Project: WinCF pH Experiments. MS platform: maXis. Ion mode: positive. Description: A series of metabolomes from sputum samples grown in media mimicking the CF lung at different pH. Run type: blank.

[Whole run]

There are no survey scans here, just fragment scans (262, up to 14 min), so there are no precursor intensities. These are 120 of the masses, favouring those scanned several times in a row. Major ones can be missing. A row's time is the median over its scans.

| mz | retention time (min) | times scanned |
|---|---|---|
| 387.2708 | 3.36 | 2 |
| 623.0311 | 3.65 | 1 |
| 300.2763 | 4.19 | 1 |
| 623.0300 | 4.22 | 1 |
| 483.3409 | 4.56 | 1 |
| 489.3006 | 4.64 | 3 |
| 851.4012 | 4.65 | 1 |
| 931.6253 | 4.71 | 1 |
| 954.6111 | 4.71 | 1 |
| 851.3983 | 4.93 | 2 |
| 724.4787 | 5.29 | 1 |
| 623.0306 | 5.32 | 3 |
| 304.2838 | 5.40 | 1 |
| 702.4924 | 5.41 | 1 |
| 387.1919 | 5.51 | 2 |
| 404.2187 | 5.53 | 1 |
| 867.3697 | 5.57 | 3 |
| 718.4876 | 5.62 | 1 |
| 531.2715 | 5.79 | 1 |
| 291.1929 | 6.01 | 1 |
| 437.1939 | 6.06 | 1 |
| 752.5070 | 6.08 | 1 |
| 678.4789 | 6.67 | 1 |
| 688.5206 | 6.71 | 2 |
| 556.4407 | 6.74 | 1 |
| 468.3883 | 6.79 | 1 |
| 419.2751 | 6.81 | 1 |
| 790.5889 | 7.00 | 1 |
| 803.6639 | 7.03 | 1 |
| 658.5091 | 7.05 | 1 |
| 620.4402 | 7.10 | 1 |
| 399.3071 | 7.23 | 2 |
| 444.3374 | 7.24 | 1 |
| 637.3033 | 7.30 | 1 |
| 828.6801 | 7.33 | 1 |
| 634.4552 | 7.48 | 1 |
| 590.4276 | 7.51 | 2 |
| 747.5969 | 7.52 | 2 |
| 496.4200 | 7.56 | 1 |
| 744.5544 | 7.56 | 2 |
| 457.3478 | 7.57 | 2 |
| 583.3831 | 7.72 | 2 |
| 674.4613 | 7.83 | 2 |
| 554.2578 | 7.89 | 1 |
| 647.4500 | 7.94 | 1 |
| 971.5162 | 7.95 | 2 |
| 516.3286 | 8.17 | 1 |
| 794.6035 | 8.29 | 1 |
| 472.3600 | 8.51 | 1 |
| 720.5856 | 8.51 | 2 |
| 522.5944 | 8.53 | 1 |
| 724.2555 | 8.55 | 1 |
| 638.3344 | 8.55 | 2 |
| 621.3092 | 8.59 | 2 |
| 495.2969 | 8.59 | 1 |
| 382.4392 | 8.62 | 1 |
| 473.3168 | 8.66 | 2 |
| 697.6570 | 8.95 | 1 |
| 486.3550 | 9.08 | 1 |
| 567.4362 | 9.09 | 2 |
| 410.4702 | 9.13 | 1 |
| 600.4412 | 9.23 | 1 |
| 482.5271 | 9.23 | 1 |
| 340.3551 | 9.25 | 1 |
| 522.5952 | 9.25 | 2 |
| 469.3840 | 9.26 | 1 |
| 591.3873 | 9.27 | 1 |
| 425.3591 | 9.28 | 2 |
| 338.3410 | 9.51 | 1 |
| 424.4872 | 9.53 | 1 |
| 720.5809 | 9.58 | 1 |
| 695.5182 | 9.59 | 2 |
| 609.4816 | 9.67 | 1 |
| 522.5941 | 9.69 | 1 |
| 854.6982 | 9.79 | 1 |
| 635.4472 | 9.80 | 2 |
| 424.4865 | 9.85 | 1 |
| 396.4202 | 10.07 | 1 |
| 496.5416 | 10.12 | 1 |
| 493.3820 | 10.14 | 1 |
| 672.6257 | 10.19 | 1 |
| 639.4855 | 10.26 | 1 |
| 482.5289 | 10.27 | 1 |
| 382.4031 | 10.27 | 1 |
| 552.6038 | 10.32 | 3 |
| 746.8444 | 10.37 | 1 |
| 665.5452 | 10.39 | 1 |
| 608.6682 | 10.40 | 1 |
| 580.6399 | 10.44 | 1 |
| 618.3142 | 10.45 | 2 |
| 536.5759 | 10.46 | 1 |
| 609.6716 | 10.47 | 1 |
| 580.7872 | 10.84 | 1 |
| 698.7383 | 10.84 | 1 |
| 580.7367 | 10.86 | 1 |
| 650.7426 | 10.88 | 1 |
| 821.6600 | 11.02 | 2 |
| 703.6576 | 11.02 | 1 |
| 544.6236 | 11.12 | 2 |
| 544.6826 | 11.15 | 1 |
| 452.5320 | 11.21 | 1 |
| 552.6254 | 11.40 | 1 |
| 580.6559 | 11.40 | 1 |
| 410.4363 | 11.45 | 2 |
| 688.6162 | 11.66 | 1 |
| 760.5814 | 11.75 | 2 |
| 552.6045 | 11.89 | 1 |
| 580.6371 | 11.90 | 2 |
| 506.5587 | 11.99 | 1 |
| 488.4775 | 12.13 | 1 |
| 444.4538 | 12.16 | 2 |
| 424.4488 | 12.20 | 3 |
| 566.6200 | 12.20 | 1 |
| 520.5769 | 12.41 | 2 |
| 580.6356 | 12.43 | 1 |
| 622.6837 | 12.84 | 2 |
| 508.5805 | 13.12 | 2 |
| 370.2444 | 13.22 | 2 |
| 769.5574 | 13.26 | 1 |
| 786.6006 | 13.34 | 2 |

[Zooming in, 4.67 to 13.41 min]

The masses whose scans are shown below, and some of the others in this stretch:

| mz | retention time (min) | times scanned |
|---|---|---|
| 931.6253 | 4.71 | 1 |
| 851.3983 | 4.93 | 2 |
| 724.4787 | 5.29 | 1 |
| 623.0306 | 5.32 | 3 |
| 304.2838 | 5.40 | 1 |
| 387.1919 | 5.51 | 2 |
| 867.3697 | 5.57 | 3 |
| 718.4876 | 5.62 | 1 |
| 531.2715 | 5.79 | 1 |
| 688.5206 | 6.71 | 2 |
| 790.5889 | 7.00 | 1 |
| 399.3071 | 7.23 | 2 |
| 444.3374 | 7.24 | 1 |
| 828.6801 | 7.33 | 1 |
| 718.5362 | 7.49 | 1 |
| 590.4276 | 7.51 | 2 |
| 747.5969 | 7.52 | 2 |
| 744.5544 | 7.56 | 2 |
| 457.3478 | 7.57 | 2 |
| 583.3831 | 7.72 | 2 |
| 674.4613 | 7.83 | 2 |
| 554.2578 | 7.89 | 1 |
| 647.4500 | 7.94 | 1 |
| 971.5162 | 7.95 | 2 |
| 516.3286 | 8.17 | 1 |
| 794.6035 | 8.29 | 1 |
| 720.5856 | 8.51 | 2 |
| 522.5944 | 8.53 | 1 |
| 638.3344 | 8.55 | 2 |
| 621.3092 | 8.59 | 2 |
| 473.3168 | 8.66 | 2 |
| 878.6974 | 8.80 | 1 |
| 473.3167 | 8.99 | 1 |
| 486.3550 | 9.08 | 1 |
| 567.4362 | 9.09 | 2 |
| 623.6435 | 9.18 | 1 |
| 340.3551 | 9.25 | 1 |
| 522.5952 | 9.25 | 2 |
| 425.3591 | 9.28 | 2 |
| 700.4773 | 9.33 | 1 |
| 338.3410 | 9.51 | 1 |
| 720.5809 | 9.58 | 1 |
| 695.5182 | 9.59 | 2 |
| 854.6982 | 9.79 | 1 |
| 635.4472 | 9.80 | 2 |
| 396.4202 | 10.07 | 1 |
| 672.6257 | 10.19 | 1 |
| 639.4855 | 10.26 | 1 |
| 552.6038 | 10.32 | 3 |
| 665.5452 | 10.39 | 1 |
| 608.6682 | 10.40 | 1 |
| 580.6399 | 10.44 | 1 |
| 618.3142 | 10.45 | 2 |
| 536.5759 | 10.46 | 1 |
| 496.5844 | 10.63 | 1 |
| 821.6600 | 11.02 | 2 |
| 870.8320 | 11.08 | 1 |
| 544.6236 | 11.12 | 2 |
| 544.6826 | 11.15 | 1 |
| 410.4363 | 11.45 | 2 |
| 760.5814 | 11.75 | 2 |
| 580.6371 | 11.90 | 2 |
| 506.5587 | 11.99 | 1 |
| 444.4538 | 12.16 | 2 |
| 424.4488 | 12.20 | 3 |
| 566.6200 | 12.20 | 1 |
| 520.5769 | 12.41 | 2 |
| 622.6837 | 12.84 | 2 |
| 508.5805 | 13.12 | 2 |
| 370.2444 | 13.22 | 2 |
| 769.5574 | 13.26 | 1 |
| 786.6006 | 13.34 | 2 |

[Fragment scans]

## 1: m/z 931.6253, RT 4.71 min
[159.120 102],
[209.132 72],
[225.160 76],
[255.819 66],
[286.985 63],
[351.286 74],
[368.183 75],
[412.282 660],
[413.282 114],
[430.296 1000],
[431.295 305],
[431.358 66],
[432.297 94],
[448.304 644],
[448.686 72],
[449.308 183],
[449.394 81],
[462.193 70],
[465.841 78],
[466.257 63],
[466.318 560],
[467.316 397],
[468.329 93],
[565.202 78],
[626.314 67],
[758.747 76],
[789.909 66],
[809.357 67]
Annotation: The ion is C52H87N2O12+. (p = 1.00).
Assigned peaks:
  209.132 C16H17+
  225.160 C12H21N2O2+
  351.286 C17H39N2O5+
  412.282 C26H38NO3+
  430.296 C26H40NO4+
  431.295 C30H39O2+
  448.304 C26H42NO5+
  449.394 C24H53N2O5+
  466.257 C28H36NO5+
  466.318 C26H44NO6+
  467.316 C30H43O4+
  468.329 C26H46NO6+
  565.202 C26H33N2O12+
  626.314 C31H48NO12+

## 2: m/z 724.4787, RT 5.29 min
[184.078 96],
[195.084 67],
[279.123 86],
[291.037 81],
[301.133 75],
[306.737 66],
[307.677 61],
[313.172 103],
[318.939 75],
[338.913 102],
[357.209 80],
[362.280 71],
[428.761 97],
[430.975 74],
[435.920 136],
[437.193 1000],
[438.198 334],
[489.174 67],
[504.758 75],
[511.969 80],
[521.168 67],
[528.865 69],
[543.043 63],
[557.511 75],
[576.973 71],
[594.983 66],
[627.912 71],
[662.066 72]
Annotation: Tentative composition C41H67NNaO8+. This ion alone may not settle the call. (p = 0.54).
Assigned peaks:
  279.123 C15H19O5+
  362.280 C24H37NNa+
  437.193 C24H30NaO6+

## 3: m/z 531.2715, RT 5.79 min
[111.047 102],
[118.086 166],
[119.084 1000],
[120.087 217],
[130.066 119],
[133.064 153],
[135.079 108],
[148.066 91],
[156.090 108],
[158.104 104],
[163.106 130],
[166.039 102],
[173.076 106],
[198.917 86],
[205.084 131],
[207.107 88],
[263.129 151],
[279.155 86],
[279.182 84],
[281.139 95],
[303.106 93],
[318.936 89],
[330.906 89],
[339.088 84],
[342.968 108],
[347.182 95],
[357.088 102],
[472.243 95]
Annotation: Low-mass fragments fit 130.066 C9H8N+, 118.086 C5H12NO2+.

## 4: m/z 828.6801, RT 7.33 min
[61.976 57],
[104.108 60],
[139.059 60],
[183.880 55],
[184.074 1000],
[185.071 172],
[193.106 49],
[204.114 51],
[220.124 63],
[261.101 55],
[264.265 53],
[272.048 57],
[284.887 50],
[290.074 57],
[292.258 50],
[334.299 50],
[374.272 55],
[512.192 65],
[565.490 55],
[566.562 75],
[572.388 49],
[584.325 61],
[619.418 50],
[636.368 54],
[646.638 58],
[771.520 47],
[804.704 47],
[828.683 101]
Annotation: Level 3: PC O-40:2 | C48H94NO7P | [M+H]+.
Assigned peaks:
  184.074 C5H15NO4P+
  828.683 C48H95NO7P+ (precursor)

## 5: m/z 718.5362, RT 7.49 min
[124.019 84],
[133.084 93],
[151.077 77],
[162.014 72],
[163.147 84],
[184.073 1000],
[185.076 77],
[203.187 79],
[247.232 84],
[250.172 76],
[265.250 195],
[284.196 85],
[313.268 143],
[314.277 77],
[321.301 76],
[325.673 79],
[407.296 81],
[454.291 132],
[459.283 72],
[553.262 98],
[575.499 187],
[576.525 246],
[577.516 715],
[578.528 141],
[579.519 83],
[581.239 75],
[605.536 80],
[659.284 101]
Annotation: The ion is C39H77NO8P+. (p = 0.98).
Assigned peaks:
  184.073 C5H15NO4P+
  284.196 C12H31NO4P+
  454.291 C21H45NO7P+
  575.499 C37H67O4+
  577.516 C37H69O4+
  578.528 C33H73NO4P+

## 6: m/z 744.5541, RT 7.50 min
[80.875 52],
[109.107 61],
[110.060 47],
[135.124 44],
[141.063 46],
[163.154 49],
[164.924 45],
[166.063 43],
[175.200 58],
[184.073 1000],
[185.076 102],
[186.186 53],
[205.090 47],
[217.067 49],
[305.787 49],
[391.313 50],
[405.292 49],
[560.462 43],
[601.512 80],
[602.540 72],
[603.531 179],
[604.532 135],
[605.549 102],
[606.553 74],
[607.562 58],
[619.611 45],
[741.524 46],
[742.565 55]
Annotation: The ion is C41H79NO8P+. (p = 0.97).
Assigned peaks:
  110.060 C6H8NO+
  166.063 C5H13NO3P+
  184.073 C5H15NO4P+
  603.531 C39H71O4+
  604.532 C38H70NO4+
  605.549 C39H73O4+
  607.562 C39H75O4+

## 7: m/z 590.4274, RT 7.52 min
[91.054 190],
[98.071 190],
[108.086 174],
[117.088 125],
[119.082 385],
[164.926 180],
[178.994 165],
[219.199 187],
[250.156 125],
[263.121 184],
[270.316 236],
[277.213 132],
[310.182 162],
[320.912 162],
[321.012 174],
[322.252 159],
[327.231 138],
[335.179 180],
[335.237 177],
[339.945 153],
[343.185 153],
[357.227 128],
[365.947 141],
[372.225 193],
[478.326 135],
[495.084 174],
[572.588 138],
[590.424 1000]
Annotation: Tentative composition C31H60NO9+. A better scan would help confirm this.

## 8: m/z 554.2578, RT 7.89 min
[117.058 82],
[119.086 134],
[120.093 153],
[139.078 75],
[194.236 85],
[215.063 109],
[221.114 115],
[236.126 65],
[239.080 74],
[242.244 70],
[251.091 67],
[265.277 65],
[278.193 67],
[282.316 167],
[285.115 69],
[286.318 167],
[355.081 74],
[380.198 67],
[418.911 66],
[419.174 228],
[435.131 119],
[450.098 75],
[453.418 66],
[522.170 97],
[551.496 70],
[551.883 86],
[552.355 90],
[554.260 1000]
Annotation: Low-mass fragments fit 119.086 C9H11+.

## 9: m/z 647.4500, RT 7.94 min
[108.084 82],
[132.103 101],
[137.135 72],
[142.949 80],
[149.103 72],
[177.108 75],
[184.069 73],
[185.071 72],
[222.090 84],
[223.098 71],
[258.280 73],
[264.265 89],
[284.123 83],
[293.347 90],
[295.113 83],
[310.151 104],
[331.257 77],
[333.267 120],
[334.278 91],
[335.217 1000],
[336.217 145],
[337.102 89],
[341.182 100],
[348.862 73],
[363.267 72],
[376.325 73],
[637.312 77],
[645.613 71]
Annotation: Tentative composition C36H64NaO8+. (p = 0.77).
Assigned peaks:
  335.217 C18H32NaO4+

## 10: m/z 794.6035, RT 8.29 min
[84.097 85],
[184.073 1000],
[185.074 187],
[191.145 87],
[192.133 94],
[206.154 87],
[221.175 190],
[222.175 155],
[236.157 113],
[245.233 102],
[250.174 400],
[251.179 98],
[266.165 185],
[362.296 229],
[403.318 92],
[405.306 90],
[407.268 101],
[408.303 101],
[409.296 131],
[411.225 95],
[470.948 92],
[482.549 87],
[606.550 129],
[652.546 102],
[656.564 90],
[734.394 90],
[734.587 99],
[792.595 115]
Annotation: Lipid: PC O-38:5 (C46H84NO7P, [M+H]+).
Assigned peaks:
  184.073 C5H15NO4P+
  206.154 C13H20NO+
  221.175 C11H25O4+
  403.318 C26H43O3+
  407.268 C24H40O3P+
  656.564 C42H74NO4+
  734.587 C44H81NO5P+ loss of C2H4O2

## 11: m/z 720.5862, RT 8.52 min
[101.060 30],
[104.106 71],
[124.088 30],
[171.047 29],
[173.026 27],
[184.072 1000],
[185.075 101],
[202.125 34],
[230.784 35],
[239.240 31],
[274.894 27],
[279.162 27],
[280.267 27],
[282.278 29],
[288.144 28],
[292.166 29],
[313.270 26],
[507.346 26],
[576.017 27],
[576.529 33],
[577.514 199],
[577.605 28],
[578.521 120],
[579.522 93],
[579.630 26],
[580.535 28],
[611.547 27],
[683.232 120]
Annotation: [M+H]+ of PC O-32:0, C40H82NO7P (rule-based lipid annotation).
Assigned peaks:
  104.106 C5H14NO+
  184.072 C5H15NO4P+

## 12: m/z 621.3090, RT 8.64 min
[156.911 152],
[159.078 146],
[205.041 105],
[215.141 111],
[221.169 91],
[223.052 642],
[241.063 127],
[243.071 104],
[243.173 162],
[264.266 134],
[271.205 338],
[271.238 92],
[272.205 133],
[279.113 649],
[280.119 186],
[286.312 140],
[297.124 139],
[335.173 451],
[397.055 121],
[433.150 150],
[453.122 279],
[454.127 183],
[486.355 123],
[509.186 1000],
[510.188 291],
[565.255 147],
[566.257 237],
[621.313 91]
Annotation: C33H51O7P2+; most likely C33H50O7P2 as [M+H]+. No structure assigned. (p = 0.91).
Assigned peaks:
  223.052 C11H12O3P+
  241.063 C11H14O4P+
  243.173 C17H23O+
  271.205 C19H27O+
  297.124 C15H22O4P+
  335.173 C12H33O6P2+
  453.122 C21H27O7P2+
  454.127 C21H28O7P2+•
  509.186 C25H35O7P2+
  566.257 C29H44O7P2+•
  621.313 C33H51O7P2+ (precursor)

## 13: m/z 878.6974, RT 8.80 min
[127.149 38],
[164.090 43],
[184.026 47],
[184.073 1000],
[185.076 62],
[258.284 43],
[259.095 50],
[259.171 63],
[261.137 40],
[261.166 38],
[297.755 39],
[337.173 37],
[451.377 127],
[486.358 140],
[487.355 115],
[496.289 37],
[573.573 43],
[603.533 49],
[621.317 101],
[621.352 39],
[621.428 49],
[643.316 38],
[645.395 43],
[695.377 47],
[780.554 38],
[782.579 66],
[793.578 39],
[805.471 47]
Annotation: ether phosphatidylcholine; PC O-44:5; C52H96NO7P; [M+H]+.
Assigned peaks:
  184.073 C5H15NO4P+
  451.377 C28H51O4+
  487.355 C27H52O5P+
  603.533 C39H71O4+
  621.428 C36H62O6P+

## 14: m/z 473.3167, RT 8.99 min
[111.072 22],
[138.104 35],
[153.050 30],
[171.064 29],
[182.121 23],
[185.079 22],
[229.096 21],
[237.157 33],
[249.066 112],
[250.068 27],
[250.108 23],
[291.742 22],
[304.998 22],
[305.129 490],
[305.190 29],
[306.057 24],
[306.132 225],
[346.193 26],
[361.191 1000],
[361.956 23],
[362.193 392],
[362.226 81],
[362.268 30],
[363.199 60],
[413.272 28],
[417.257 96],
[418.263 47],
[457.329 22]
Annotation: C29H46O3P+; most likely C29H45O3P as [M+H]+. No structure assigned. (p = 0.91). Likely class: Benzene and substituted derivatives.
Structure candidates for C29H45O3P [M+H]+, most likely first:
  CC(C)(C)c1ccc(OP(C)(=O)Oc2ccc(C(C)(C)C)cc2C(C)(C)C)c(C(C)(C)C)c1 0.25
  bis(2,4-ditert-butylphenyl) methyl phosphite, COP(Oc1ccc(C(C)(C)C)cc1C(C)(C)C)Oc1ccc(C(C)(C)C)cc1C(C)(C)C 0.14
  Cc1cc(C(C)(C)C)c(OP(O)Oc2ccc(C(C)(C)C)cc2C(C)(C)C)c(C(C)(C)C)c1 0.11
  something else 0.50
Assigned peaks:
  249.066 C13H14O3P+
  305.129 C17H22O3P+
  361.191 C21H30O3P+
  417.257 C25H38O3P+ loss of C4H8

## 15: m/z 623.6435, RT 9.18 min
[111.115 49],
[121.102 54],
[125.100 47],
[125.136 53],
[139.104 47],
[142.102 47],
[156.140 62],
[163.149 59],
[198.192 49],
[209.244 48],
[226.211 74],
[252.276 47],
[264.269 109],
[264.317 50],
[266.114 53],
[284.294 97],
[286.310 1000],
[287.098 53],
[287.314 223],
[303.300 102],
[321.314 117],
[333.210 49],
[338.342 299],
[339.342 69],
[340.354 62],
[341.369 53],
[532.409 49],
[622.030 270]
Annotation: Ranked ion formulas (unconfirmed): C40H83N2O2+, score 0.25. Low-mass fragments fit 163.149 C12H19+.

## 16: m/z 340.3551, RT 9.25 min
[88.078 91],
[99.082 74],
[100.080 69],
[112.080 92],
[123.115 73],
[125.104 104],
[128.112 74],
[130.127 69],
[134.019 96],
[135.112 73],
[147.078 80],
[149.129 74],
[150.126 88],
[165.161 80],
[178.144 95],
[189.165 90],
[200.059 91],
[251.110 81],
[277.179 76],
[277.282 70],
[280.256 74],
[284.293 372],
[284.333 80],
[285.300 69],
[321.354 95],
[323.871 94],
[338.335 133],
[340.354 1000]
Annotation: Mass differences fit C4H8 to 284.293. Low-mass fragments fit 135.112 C5H15N2O2+.

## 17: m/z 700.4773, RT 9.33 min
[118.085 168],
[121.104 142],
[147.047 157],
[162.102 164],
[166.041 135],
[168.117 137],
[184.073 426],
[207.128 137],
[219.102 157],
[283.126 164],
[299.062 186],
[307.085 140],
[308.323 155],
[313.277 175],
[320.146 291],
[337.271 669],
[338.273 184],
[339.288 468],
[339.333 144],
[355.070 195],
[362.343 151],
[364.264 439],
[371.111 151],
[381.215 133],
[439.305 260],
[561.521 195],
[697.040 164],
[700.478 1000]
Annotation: Low-mass fragments fit 162.102 C9H12N3+, 118.085 C5H12NO2+.

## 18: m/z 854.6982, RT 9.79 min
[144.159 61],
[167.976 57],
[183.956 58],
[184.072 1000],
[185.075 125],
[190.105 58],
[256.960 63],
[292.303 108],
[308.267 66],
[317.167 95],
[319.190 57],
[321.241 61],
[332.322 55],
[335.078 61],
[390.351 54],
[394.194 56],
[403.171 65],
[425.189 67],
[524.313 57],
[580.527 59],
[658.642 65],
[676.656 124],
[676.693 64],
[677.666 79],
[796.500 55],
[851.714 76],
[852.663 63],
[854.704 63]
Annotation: Lipid: PC O-42:3 (C50H96NO7P, [M+H]+).
Assigned peaks:
  319.190 C19H27O4+
  321.241 C20H33O3+
  580.527 C36H70NO4+
  676.693 C45H90NO2+
  854.704 C50H97NO7P+ (precursor)

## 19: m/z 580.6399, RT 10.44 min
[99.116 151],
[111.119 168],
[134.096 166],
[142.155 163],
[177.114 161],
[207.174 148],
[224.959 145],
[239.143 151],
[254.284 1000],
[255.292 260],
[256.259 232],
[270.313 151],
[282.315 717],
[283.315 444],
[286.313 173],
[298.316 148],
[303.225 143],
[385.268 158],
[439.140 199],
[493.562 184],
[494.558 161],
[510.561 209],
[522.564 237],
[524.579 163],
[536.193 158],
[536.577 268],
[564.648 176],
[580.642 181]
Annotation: Tentative composition C39H82NO+.

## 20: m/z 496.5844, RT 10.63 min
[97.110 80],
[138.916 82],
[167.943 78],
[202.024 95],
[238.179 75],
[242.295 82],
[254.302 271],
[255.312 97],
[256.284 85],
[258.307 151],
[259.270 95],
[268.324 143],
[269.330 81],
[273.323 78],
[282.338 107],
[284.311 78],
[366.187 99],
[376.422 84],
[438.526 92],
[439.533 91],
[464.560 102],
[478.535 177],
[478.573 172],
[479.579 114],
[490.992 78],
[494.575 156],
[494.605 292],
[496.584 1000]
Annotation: Mass differences fit H2O to 478.573, CH4O to 464.560.

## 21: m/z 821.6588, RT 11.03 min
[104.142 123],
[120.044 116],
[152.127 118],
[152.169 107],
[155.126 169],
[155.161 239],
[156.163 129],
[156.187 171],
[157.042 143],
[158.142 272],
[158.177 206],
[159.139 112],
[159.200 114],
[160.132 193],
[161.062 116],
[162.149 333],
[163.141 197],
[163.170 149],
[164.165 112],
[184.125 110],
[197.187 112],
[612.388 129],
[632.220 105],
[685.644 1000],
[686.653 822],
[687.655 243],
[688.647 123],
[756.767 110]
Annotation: Low-mass fragments fit 162.149 C8H20NO2+, 159.139 C9H19O2+.

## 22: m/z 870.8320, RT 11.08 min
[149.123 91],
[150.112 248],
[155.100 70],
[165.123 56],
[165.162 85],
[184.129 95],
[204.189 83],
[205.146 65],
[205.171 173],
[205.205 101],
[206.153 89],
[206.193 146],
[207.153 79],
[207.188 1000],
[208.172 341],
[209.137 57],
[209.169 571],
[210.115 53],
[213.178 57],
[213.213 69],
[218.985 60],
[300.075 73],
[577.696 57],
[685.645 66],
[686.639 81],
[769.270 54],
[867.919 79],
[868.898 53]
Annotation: Low-mass fragments fit 165.123 C6H17N2O3+, 150.112 C6H16NO3+.

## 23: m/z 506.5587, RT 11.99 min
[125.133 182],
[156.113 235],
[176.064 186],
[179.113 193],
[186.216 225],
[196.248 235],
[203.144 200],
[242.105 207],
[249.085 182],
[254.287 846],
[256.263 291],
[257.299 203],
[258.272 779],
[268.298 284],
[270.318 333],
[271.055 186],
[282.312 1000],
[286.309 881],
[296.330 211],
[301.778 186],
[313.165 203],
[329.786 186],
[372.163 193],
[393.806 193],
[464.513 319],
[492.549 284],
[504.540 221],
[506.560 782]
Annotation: Mass differences fit C3H6 to 464.513. Low-mass fragments fit 156.113 C7H14N3O+, 125.133 C9H17+.

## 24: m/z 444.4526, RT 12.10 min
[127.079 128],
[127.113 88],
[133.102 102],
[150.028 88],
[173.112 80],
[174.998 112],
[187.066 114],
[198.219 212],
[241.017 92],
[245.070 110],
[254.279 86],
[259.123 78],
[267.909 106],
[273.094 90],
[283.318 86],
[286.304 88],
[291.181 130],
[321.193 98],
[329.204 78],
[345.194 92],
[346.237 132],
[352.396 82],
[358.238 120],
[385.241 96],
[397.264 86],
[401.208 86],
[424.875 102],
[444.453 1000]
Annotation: Low-mass fragments fit 127.113 C8H15O+.

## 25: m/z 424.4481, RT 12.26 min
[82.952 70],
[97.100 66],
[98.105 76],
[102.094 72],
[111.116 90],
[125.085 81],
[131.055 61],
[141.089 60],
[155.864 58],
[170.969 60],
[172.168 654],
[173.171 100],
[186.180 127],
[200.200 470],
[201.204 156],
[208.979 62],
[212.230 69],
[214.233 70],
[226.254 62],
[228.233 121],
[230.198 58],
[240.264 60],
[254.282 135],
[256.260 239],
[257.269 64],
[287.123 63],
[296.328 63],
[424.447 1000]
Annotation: Low-mass fragments fit 111.116 C8H15+, 97.100 C7H13+.

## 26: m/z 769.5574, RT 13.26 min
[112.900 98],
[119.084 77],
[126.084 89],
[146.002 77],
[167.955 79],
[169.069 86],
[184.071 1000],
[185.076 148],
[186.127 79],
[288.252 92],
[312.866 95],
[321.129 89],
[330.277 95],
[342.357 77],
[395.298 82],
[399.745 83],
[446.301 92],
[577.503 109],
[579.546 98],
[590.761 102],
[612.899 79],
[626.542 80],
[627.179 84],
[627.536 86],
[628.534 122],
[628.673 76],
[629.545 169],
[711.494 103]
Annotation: Mass differences fit C2H8NO4P to 628.534.

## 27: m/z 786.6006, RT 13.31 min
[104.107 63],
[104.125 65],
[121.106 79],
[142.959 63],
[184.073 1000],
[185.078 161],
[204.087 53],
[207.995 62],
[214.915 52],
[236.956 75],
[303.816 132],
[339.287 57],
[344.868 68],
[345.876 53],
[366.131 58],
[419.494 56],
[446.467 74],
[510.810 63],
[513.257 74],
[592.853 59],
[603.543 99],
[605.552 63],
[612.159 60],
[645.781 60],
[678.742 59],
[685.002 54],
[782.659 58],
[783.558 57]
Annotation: phosphatidylcholine; PC 36:2; C44H84NO8P; [M+H]+.
Assigned peaks:
  104.107 C5H14NO+
  184.073 C5H15NO4P+
  204.087 C8H14NO5+
  339.287 C21H39O3+
  605.552 C39H73O4+

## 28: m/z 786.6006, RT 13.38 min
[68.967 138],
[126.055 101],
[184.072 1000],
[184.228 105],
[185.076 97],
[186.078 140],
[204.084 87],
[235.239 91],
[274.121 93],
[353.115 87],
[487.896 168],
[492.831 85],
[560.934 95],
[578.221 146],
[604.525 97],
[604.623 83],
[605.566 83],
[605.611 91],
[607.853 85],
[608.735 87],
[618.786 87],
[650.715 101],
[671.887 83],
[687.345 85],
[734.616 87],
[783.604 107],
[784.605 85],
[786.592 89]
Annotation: Level 3: PC 36:2 | C44H84NO8P | [M+H]+.
Assigned peaks:
  126.055 C6H8NO2+
  184.072 C5H15NO4P+
  786.592 C44H85NO8P+ (precursor)

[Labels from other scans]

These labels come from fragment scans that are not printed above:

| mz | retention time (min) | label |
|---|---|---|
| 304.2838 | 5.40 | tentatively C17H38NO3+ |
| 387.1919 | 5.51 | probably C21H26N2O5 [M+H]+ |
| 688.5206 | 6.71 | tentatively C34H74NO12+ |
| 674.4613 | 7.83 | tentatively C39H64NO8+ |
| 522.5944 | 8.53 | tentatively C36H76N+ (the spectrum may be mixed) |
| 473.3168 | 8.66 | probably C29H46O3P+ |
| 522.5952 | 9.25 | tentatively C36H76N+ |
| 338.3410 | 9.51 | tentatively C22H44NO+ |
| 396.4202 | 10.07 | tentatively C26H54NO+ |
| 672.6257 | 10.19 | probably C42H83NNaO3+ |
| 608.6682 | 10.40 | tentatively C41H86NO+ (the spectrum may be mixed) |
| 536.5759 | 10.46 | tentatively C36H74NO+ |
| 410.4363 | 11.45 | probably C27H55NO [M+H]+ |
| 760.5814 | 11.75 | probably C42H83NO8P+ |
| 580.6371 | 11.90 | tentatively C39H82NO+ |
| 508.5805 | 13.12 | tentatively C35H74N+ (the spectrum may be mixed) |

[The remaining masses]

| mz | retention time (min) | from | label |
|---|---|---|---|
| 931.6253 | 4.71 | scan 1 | C52H87N2O12+ |
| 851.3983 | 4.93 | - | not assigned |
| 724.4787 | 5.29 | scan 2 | tentatively C41H67NNaO8+ |
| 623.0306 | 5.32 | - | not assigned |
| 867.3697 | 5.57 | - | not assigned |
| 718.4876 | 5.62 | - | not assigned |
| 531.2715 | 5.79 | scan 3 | not assigned |
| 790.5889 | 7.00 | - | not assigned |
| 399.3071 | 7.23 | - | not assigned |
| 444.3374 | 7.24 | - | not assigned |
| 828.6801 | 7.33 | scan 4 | PC O-40:2, C48H94NO7P [M+H]+ |
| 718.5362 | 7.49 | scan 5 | C39H77NO8P+ |
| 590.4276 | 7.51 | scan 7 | tentatively C31H60NO9+ |
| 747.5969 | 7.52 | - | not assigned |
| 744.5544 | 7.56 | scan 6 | C41H79NO8P+ |
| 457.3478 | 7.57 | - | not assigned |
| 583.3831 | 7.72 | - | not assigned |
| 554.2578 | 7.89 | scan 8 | not assigned |
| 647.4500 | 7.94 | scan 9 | tentatively C36H64NaO8+ |
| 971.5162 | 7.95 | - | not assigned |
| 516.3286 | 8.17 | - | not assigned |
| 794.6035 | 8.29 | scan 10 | PC O-38:5, C46H84NO7P [M+H]+ |
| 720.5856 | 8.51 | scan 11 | PC O-32:0, C40H82NO7P [M+H]+ |
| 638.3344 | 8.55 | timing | probably [M+NH4]+ of the molecule that gives 621.3092 (C33H50O7P2) |
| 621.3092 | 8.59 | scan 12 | probably C33H50O7P2 [M+H]+ |
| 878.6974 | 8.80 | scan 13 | PC O-44:5, C52H96NO7P [M+H]+ |
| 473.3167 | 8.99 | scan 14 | probably C29H45O3P [M+H]+ |
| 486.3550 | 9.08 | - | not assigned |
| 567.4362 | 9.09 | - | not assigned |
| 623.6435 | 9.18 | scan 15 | not assigned |
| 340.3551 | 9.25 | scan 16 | not assigned |
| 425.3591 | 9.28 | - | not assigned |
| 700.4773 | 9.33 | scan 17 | not assigned |
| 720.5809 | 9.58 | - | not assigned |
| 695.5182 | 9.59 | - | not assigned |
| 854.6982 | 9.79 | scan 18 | PC O-42:3, C50H96NO7P [M+H]+ |
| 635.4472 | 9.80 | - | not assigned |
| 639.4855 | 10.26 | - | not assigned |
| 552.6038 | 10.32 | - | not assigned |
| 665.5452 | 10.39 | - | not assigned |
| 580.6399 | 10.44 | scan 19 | tentatively C39H82NO+ |
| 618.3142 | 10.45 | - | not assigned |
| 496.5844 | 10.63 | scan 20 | not assigned |
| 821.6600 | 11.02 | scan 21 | not assigned |
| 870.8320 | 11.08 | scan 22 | not assigned |
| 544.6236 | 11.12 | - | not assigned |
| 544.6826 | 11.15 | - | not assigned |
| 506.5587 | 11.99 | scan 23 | not assigned |
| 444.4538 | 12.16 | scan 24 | not assigned |
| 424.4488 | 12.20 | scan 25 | not assigned |
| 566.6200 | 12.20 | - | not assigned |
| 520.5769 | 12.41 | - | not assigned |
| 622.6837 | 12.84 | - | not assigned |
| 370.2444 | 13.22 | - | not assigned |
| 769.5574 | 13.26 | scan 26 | not assigned |
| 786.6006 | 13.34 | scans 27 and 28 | PC 36:2, C44H84NO8P [M+H]+ |

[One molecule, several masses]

- At 8.59 min, 2 masses probably come from one molecule, C33H50O7P2: 621.3092 [M+H]+ and 638.3344 [M+NH4]+.